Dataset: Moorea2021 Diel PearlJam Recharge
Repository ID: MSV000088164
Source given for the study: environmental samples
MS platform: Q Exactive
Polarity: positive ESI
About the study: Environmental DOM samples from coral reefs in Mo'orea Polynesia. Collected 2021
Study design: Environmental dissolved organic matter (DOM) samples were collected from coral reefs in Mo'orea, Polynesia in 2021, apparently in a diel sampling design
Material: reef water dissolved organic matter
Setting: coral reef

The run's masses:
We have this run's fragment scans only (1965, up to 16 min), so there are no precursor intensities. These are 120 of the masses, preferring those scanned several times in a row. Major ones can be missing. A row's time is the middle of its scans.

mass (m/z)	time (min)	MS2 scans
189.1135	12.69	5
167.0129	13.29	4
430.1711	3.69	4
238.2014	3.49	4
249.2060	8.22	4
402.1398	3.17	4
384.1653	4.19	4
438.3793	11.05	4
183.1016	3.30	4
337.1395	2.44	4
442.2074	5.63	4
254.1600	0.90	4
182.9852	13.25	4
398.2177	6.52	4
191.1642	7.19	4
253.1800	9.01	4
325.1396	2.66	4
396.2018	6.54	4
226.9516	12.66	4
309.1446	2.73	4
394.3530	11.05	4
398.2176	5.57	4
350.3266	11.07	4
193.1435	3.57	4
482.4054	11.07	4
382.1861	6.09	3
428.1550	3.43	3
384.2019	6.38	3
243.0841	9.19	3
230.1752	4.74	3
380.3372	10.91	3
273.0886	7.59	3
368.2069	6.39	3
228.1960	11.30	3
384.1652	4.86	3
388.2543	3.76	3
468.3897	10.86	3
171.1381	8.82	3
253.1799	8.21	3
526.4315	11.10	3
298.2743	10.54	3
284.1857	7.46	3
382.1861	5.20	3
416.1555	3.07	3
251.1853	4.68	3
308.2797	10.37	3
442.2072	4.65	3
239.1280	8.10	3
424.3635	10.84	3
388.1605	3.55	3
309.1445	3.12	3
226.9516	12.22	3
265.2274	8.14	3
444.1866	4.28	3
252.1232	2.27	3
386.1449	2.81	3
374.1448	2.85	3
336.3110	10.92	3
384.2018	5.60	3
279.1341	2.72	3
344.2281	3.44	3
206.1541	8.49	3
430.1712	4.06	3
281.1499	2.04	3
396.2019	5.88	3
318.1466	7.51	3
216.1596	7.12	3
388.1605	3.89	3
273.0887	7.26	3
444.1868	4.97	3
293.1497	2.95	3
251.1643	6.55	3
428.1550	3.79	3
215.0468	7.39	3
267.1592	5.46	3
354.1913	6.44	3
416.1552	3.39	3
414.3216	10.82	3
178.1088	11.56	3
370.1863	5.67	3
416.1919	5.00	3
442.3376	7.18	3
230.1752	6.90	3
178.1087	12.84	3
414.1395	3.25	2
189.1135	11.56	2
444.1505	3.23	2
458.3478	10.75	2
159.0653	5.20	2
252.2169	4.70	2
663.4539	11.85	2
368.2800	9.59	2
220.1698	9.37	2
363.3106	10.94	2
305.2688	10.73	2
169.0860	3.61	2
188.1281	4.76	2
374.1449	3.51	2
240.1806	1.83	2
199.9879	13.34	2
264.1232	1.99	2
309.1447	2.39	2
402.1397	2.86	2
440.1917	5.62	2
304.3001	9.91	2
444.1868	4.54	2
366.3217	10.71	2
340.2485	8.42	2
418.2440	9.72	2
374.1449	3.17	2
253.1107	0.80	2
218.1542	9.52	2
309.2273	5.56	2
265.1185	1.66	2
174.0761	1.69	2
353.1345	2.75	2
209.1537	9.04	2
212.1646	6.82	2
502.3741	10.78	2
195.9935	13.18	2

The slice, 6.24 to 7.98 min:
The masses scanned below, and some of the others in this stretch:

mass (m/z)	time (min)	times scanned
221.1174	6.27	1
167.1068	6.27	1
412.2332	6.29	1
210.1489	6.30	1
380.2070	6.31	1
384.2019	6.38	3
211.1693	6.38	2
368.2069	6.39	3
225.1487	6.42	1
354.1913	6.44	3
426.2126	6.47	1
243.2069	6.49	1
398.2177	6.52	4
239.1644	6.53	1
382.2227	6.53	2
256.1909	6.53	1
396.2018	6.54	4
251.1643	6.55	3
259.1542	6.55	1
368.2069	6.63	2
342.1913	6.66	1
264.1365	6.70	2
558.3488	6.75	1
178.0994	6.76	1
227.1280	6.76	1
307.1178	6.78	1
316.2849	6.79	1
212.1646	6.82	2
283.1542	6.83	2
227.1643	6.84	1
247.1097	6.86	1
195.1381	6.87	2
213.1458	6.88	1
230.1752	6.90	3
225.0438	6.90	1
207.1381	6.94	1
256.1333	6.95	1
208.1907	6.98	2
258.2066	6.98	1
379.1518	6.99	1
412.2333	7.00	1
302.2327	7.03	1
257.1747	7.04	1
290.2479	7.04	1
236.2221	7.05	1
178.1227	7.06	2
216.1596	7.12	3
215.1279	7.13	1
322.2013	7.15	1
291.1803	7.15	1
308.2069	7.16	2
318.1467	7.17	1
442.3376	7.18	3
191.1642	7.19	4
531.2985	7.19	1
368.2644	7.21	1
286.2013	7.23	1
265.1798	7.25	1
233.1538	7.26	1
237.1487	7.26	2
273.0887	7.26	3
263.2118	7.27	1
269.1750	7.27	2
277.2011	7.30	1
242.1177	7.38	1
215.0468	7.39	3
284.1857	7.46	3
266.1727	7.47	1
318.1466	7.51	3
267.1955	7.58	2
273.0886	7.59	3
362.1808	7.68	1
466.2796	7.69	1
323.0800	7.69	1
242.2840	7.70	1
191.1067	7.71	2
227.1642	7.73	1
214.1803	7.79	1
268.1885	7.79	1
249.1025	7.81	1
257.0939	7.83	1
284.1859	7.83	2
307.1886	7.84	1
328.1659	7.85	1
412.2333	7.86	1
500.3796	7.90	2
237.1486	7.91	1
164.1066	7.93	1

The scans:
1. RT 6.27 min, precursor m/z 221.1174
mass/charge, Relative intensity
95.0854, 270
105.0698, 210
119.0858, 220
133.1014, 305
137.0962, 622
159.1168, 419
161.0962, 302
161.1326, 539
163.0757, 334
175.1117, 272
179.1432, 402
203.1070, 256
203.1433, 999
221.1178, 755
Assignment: Composition C13H17O3+; not identified further. Confidence 1.00.
Peak formulas, by exact mass:
95.0854: C7H11+
105.0698: C8H9+
119.0858: C9H11+
133.1014: C10H13+
137.0962: C9H13O+
159.1168: C12H15+
161.0962: C11H13O+
163.0757: C10H11O2+
175.1117: C12H15O+
203.1070: C13H15O2+
221.1178: precursor

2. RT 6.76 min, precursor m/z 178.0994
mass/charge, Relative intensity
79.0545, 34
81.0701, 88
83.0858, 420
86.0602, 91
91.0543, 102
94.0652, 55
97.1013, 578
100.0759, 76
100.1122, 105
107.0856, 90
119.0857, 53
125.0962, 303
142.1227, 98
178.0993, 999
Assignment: [M+H]+ of C8H16ClNO; best candidate, uncertain: 8-chlorooctanamide, NC(=O)CCCCCCCCl. Confidence 0.64. Class: Fatty Acyls.
Peak formulas, by exact mass:
79.0545: C6H7+
81.0701: C6H9+
83.0858: C6H11+
86.0602: C4H8NO+
97.1013: C7H13+
100.0759: C5H10NO+
100.1122: C6H14N+
142.1227: C8H16NO+
178.0993: precursor
Possible structures for C8H16ClNO [M+H]+ (probability):
8-chlorooctanamide, NC(=O)CCCCCCCCl (0.64)
something else (0.36)

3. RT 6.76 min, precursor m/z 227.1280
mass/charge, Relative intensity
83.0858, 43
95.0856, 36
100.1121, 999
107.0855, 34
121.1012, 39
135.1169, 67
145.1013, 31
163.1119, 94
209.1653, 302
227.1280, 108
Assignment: Composition C12H19O4+; not identified further. A better scan would help confirm this. Much of the strong signal is not assigned to this ion.

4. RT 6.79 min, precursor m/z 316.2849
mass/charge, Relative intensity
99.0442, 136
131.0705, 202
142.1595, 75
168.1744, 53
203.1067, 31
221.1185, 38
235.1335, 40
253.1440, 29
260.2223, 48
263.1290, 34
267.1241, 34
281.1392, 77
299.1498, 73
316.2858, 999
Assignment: Best ion formula, uncertain: C18H38NO3+. Confidence 0.88.
Peak formulas, by exact mass:
99.0442: C5H7O2+
131.0705: C6H11O3+
142.1595: C9H20N+
168.1744: C11H22N+
260.2223: C14H30NO3+
316.2858: precursor

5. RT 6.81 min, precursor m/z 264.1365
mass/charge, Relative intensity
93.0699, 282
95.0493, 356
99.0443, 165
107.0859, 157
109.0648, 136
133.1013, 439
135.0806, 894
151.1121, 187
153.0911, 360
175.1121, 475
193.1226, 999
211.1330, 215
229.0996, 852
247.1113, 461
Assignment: Best ion formula, uncertain: C12H23ClNO3+. Confidence 0.90.
Peak formulas, by exact mass:
93.0699: C7H9+
95.0493: C6H7O+
99.0443: C5H7O2+
107.0859: C8H11+
109.0648: C7H9O+
133.1013: C10H13+
135.0806: C9H11O+
151.1121: C10H15O+
153.0911: C9H13O2+
229.0996: C12H18ClO2+

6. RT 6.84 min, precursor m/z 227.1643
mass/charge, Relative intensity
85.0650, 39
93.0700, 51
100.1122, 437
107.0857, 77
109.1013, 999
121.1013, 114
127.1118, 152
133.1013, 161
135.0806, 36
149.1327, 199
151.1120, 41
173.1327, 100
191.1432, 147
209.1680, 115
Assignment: Likely formula C13H22O3 ([M+H]+, ion C13H23O3+). Confidence 0.90.
Peak formulas, by exact mass:
93.0700: C7H9+
107.0857: C8H11+
109.1013: C8H13+
121.1013: C9H13+
127.1118: C8H15O+
133.1013: C10H13+
149.1327: C11H17+
151.1120: C10H15O+
173.1327: C13H17+
191.1432: C13H19O+

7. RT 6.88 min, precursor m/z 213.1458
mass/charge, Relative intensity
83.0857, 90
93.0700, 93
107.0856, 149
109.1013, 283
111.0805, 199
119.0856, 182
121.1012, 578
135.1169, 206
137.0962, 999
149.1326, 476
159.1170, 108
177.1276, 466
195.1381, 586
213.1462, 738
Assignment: Best ion formula, uncertain: C10H22NaO3+. This ion alone may not settle the call.

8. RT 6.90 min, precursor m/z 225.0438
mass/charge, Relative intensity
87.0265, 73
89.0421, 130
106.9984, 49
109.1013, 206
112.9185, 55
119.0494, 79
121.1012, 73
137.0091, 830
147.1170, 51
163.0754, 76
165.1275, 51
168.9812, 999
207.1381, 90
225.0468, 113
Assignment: Mass differences fit C4H8 to 168.9812. Formula candidates: C8H9N4O2S+ 0.14.

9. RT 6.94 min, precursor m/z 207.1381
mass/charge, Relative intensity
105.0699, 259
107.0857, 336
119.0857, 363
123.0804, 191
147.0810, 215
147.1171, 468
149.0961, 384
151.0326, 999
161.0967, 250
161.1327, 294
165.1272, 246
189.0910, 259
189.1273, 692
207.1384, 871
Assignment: Composition C13H19O2+; not identified further. Confidence 1.00.
Peak formulas, by exact mass:
105.0699: C8H9+
107.0857: C8H11+
119.0857: C9H11+
123.0804: C8H11O+
147.0810: C10H11O+
147.1171: C11H15+
149.0961: C10H13O+
161.0967: C11H13O+
161.1327: C12H17+
165.1272: C11H17O+
189.1273: C13H17O+
207.1384: precursor

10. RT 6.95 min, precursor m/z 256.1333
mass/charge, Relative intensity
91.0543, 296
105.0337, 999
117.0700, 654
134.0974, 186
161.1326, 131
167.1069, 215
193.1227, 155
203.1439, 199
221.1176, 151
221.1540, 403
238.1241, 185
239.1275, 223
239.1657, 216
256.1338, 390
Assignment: Tentatively N-Benzoyl-L-phenylalaninol, O=C(NC(CO)Cc1ccccc1)c1ccccc1 or a related isomer (C16H17NO2, [M+H]+). Confidence 0.68.
Peak formulas, by exact mass:
91.0543: C7H7+
105.0337: C7H5O+
117.0700: C9H9+
134.0974: C9H12N+
167.1069: C10H15O2+
256.1338: precursor
Possible structures for C16H17NO2 [M+H]+ (probability):
N-Benzoyl-L-phenylalaninol, O=C(NC(CO)Cc1ccccc1)c1ccccc1 (0.22)
something else (0.78)

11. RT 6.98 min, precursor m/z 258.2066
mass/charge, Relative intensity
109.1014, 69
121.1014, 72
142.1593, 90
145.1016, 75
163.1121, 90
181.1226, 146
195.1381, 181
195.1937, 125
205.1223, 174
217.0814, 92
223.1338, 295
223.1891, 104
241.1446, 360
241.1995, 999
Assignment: Best ion formula, uncertain: C14H28NO3+. Much of the strong signal is not assigned to this ion.

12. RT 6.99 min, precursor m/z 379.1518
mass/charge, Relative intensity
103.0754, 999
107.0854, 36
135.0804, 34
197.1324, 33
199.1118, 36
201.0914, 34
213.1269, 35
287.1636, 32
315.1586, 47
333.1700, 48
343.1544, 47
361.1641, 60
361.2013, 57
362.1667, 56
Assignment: By mass alone: 103.0754 C5H11O2+. Formula candidates: C21H24NaO5+ 0.10.

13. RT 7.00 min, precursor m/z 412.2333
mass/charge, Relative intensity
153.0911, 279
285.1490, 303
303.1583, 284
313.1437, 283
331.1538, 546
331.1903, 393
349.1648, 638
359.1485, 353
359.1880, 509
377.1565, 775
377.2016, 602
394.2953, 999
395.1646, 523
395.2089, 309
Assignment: Likely formula C21H30O7 ([M+NH4]+, ion C21H34NO7+). Confidence 0.90.
Peak formulas, by exact mass:
153.0911: C9H13O2+
285.1490: C18H21O3+
313.1437: C19H21O4+
331.1538: C19H23O5+
331.1903: C20H27O4+
349.1648: C19H25O6+

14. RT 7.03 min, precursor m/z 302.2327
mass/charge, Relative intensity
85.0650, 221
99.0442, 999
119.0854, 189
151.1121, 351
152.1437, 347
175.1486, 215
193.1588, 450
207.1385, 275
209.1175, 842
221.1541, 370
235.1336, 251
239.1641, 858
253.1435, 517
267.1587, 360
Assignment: Best ion formula, uncertain: C16H32NO4+. Confidence 0.63.
Peak formulas, by exact mass:
85.0650: C5H9O+
99.0442: C5H7O2+
119.0854: C9H11+
151.1121: C10H15O+
152.1437: C10H18N+
175.1486: C13H19+
193.1588: C13H21O+
207.1385: C13H19O2+
221.1541: C14H21O2+
239.1641: C14H23O3+

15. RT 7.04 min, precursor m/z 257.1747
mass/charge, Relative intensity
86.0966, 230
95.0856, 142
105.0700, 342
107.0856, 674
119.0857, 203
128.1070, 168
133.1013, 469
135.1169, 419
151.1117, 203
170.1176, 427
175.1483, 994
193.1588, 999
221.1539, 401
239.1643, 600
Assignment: Mass differences fit H2O to 239.1643, 2 H2O to 221.1539, CH2O2 + H2O to 193.1588. By mass alone: 151.1117 C10H15O+, 135.1169 C10H15+, 107.0856 C8H11+, 95.0856 C7H11+, 86.0966 C5H12N+. Possible markers: 86.0966 (leucine or isoleucine immonium).

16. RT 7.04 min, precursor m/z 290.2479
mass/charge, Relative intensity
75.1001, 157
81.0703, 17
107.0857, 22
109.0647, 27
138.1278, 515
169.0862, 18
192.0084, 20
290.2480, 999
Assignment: Best ion formula, uncertain: C19H32NO+. Confidence 0.76.
Peak formulas, by exact mass:
107.0857: C8H11+
109.0647: C7H9O+
138.1278: C9H16N+
290.2480: precursor
Possible structures for C19H31NO [M+H]+ (probability):
CC12CCC3C(CCC4CCCCC43C)C1CCC2=NO (0.06)
CC1(C)C2CCC1(C)C(O)(CC#CCN1CCCCC1)C2 (0.04)
CC1(C)OC2(C3CC=CC4(CCCC4)C3)CCC1C(N)C2 (in silico) (0.04)
CC12CCC(C1)C(C)(C)C2(O)CC#CCN1CCCCC1 (0.03)
something else (0.83)

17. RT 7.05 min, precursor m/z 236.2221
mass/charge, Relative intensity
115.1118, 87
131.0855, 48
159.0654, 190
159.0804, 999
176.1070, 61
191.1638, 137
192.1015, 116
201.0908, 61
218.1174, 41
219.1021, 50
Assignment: Mass differences fit C2H7N to 191.1638.

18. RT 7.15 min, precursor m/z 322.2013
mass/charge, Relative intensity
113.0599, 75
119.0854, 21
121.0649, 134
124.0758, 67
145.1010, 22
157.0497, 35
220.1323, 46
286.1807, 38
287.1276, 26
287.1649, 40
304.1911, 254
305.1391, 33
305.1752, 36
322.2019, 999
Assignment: Composition C18H28NO4+; not identified further. Confidence 1.00.
Peak formulas, by exact mass:
113.0599: C6H9O2+
119.0854: C9H11+
121.0649: C8H9O+
124.0758: C7H10NO+
145.1010: C11H13+
157.0497: C7H9O4+
286.1807: C18H24NO2+
287.1649: C18H23O3+
304.1911: C18H26NO3+
305.1752: C18H25O4+
322.2019: precursor

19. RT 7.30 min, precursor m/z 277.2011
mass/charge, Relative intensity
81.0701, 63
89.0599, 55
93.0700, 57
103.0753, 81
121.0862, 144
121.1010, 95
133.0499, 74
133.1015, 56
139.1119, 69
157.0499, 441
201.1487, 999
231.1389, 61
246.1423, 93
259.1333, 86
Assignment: Likely formula C14H28O5 ([M+H]+, ion C14H29O5+). Confidence 0.98.
Peak formulas, by exact mass:
81.0701: C6H9+
89.0599: C4H9O2+
93.0700: C7H9+
103.0753: C5H11O2+
121.0862: C5H13O3+
121.1010: C9H13+
133.0499: C5H9O4+
133.1015: C10H13+
139.1119: C9H15O+
201.1487: C11H21O3+
Possible structures for C14H28O5 [M+H]+ (probability):
COCCOCCOC(=O)CCCCCCCCO (in silico) (0.13)
something else (0.87)

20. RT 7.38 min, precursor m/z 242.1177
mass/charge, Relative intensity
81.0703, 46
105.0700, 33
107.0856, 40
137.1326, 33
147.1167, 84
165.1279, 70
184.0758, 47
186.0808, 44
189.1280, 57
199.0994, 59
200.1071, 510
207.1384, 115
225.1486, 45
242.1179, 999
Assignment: Composition C15H16NO2+; not identified further. Confidence 0.91.
Peak formulas, by exact mass:
81.0703: C6H9+
105.0700: C8H9+
107.0856: C8H11+
184.0758: C12H10NO+
199.0994: C13H13NO+•
200.1071: C13H14NO+
242.1179: precursor

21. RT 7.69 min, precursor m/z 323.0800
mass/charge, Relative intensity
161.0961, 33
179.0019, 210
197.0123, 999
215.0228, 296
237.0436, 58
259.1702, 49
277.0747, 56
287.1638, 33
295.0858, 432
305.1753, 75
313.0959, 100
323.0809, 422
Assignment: Reads as metal adduct ion. Confidence 0.71.

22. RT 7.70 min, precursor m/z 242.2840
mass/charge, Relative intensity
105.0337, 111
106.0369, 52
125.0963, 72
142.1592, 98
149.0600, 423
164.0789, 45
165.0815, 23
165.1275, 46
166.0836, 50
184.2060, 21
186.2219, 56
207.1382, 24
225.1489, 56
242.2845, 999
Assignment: Mass differences fit C4H8 to 186.2219. By mass alone: 142.1592 C9H20N+.

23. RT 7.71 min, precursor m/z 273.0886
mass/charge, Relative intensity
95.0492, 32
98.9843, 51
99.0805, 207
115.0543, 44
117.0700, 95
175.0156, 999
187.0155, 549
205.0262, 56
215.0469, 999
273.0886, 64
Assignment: Best ion formula, uncertain: C12H18O5P+. Confidence 0.78.
Peak formulas, by exact mass:
98.9843: H4O4P+
99.0805: C6H11O+
115.0543: C9H7+
117.0700: C9H9+
175.0156: C6H8O4P+
187.0155: C7H8O4P+
205.0262: C7H10O5P+
215.0469: C9H12O4P+
273.0886: precursor

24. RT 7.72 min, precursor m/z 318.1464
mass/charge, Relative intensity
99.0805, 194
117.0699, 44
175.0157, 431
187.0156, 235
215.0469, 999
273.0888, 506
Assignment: Mass differences fit C2H7N to 273.0888. Formula candidates: C14H25NO5P+ 0.50; C19H21NNaO2+ 0.10. Top candidate: [M+H]+ of C14H24NO5P. Under C14H25NO5P+: assigned product ions: 273.0888 C12H18O5P+, 215.0469 C9H12O4P+, 187.0156 C7H8O4P+, 175.0157 C6H8O4P+, 117.0699 C9H9+, 99.0805 C6H11O+.

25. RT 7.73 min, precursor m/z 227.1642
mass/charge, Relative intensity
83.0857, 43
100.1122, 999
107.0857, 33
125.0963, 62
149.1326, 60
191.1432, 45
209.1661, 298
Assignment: Likely formula C13H22O3 ([M+H]+, ion C13H23O3+). Much of the strong signal is not assigned to this ion.

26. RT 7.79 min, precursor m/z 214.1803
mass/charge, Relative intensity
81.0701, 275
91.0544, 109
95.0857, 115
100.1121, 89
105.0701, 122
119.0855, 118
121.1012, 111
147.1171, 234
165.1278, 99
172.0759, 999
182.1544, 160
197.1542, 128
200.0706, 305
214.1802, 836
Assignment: Likely formula C12H23NO2 ([M+H]+, ion C12H24NO2+). Confidence 0.87.
Peak formulas, by exact mass:
81.0701: C6H9+
91.0544: C7H7+
95.0857: C7H11+
100.1121: C6H14N+
105.0701: C8H9+
119.0855: C9H11+
121.1012: C9H13+
147.1171: C11H15+
165.1278: C11H17O+
182.1544: C11H20NO+
197.1542: C12H21O2+
214.1802: precursor

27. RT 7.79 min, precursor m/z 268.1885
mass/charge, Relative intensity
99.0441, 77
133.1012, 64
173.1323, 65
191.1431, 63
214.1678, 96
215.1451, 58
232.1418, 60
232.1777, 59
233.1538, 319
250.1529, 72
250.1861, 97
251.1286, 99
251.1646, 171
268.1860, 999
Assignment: Unassigned.

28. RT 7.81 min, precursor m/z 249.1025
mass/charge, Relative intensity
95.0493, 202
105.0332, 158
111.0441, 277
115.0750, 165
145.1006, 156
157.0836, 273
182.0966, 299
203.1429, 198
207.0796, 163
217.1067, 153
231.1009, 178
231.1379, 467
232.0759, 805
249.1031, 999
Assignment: Likely formula C16H12N2O ([M+H]+, ion C16H13N2O+).

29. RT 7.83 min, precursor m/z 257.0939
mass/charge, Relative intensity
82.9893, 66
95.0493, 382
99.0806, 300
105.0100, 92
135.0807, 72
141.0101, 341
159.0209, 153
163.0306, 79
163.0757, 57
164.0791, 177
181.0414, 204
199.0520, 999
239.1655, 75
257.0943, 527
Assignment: Best ion formula, uncertain: C14H18KO2+. This ion alone may not settle the call. Confidence 0.51.
Peak formulas, by exact mass:
82.9893: C2H4KO+
95.0493: C6H7O+
99.0806: C6H11O+
105.0100: C5H6K+
135.0807: C9H11O+
141.0101: C8H6K+
159.0209: C8H8KO+
163.0757: C10H11O2+
181.0414: C11H10K+
199.0520: C11H12KO+
257.0943: precursor

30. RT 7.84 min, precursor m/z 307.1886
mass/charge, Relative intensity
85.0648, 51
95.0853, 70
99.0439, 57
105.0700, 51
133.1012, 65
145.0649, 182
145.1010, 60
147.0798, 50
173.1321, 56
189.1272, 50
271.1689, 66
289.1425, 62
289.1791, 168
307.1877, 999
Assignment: Best ion formula, uncertain: C16H28NaO4+. This ion alone may not settle the call. Confidence 0.66.
Peak formulas, by exact mass:
85.0648: C5H9O+
95.0853: C7H11+
99.0439: C5H7O2+
105.0700: C8H9+
133.1012: C10H13+
145.0649: C10H9O+
145.1010: C11H13+
147.0798: C10H11O+
173.1321: C13H17+
189.1272: C13H17O+
307.1877: precursor

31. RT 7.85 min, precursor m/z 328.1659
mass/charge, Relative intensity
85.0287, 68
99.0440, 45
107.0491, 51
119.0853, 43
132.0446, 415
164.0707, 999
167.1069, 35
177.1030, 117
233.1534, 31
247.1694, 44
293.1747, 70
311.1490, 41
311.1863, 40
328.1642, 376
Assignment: Formula candidates: C18H22N3O3+ 0.75. Top candidate: [M+H]+ of C18H21N3O3. Under C18H22N3O3+: peaks explained: 177.1030 C10H13N2O+, 164.0707 C9H10NO2+, 132.0446 C8H6NO+, 119.0853 C9H11+, 107.0491 C7H7O+, 99.0440 C5H7O2+, 85.0287 C4H5O2+.

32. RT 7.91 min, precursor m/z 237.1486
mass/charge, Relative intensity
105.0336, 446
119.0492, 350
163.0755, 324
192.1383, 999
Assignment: Likely formula C14H20O3 ([M+H]+, ion C14H21O3+). Confidence 0.99. Class: Benzene and substituted derivatives.
Peak formulas, by exact mass:
105.0336: C7H5O+
119.0492: C8H7O+
163.0755: C10H11O2+

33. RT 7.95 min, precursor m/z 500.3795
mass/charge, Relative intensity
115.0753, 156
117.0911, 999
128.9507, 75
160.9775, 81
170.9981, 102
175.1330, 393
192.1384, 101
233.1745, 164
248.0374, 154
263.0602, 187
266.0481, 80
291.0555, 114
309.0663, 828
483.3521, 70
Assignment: [M+NH4]+ of C24H50O9; probably PPG (8), CC(O)COC(C)COC(C)COC(C)COC(C)COC(C)COC(C)COC(C)CO or a near isomer. Confidence 0.82.
Peak formulas, by exact mass:
115.0753: C6H11O2+
117.0911: C6H13O2+
175.1330: C9H19O3+
192.1384: C12H18NO+
233.1745: C12H25O4+
483.3521: C24H51O9+
Possible structures for C24H50O9 [M+NH4]+ (probability):
PPG (8), CC(O)COC(C)COC(C)COC(C)COC(C)COC(C)COC(C)COC(C)CO (0.39)
something else (0.61)

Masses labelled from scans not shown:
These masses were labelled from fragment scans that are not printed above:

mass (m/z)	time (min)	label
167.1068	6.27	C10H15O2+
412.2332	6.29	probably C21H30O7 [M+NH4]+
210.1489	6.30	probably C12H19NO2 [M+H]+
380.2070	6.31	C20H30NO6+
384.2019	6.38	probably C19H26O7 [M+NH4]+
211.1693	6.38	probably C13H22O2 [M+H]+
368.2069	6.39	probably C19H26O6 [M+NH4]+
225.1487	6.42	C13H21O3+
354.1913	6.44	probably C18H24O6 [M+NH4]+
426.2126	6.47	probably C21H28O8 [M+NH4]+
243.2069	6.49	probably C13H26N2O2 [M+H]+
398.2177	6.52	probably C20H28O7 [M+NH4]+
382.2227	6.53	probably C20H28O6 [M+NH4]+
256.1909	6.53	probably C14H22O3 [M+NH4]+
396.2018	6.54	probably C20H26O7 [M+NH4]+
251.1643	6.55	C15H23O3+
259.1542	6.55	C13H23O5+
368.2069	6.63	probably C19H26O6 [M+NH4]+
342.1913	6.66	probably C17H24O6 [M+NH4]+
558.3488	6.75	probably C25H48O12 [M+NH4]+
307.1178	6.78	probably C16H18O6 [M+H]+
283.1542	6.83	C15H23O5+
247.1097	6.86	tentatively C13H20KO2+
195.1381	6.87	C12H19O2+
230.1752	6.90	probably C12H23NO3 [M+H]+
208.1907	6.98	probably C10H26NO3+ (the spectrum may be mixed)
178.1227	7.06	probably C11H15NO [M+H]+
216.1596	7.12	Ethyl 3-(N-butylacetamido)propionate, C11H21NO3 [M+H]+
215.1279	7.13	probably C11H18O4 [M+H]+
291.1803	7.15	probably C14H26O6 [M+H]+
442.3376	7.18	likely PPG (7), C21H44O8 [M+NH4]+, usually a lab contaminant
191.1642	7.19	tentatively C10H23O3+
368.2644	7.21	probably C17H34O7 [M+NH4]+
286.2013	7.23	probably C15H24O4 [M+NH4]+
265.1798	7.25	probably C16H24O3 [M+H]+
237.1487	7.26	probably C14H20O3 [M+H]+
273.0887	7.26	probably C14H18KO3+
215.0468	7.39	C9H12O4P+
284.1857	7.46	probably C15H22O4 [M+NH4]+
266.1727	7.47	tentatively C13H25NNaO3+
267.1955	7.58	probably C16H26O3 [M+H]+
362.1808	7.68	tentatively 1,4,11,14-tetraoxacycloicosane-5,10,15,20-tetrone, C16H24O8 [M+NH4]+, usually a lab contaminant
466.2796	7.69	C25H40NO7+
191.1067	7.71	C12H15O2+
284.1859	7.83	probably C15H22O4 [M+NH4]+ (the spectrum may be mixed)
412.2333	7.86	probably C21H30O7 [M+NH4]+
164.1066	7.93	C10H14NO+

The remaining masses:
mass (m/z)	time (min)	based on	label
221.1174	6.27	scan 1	C13H17O3+
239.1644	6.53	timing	probably [M+H]+ of the molecule that gives 256.1909 (C14H22O3)
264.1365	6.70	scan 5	tentatively C12H23ClNO3+
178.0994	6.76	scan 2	tentatively 8-chlorooctanamide, C8H16ClNO [M+H]+
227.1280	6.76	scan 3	probably C12H19O4+ (the spectrum may be mixed)
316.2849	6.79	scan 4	tentatively C18H38NO3+
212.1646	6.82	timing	probably [M+H-H2O]+ of the molecule that gives 230.1752 (C12H23NO3)
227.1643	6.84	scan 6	probably C13H22O3 [M+H]+
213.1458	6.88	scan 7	tentatively C10H22NaO3+
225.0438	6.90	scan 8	not assigned
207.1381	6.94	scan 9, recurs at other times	C13H19O2+ (perhaps background, or a peak's tail)
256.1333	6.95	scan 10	tentatively N-Benzoyl-L-phenylalaninol or an isomer, C16H17NO2 [M+H]+
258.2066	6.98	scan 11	tentatively C14H28NO3+ (the spectrum may be mixed)
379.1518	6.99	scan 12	not assigned
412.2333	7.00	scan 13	probably C21H30O7 [M+NH4]+
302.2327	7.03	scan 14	tentatively C16H32NO4+
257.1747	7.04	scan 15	not assigned
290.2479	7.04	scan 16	tentatively C19H32NO+
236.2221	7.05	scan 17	not assigned
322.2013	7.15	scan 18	C18H28NO4+
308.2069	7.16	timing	probably [M+NH4]+ of the molecule that gives 291.1803 (C14H26O6)
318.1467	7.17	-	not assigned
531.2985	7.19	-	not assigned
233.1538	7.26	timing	probably [M+H-2H2O]+ of the molecule that gives 286.2013 (C15H24O4)
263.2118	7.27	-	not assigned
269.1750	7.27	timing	probably [M+H]+ of the molecule that gives 286.2013 (C15H24O4)
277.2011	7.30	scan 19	probably C14H28O5 [M+H]+
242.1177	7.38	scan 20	C15H16NO2+
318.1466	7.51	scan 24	not assigned
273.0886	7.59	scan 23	tentatively C12H18O5P+
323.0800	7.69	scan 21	probably a metal adduct ion
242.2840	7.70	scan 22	not assigned
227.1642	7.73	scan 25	probably C13H22O3 [M+H]+ (the spectrum may be mixed)
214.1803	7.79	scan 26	probably C12H23NO2 [M+H]+
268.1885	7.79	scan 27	not assigned
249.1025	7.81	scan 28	probably C16H12N2O [M+H]+
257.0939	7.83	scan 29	tentatively C14H18KO2+
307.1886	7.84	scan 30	tentatively C16H28NaO4+
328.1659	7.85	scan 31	not assigned
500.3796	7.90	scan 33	likely PPG (8) or an isomer, C24H50O9 [M+NH4]+, usually a lab contaminant
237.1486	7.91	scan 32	probably C14H20O3 [M+H]+

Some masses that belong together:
- At 6.53 min, 2 masses probably come from one molecule, C14H22O3: 256.1909 [M+NH4]+ and 239.1644 [M+H]+.
- At 6.90 min, 2 masses probably come from one molecule, C12H23NO3: 230.1752 [M+H]+ and 212.1646 [M+H-H2O]+.
- At 7.15 min, 2 masses probably come from one molecule, C14H26O6: 291.1803 [M+H]+ and 308.2069 [M+NH4]+.
- At 7.23 min, 3 masses probably come from one molecule, C15H24O4: 286.2013 [M+NH4]+, 269.1750 [M+H]+ and 233.1538 [M+H-2H2O]+.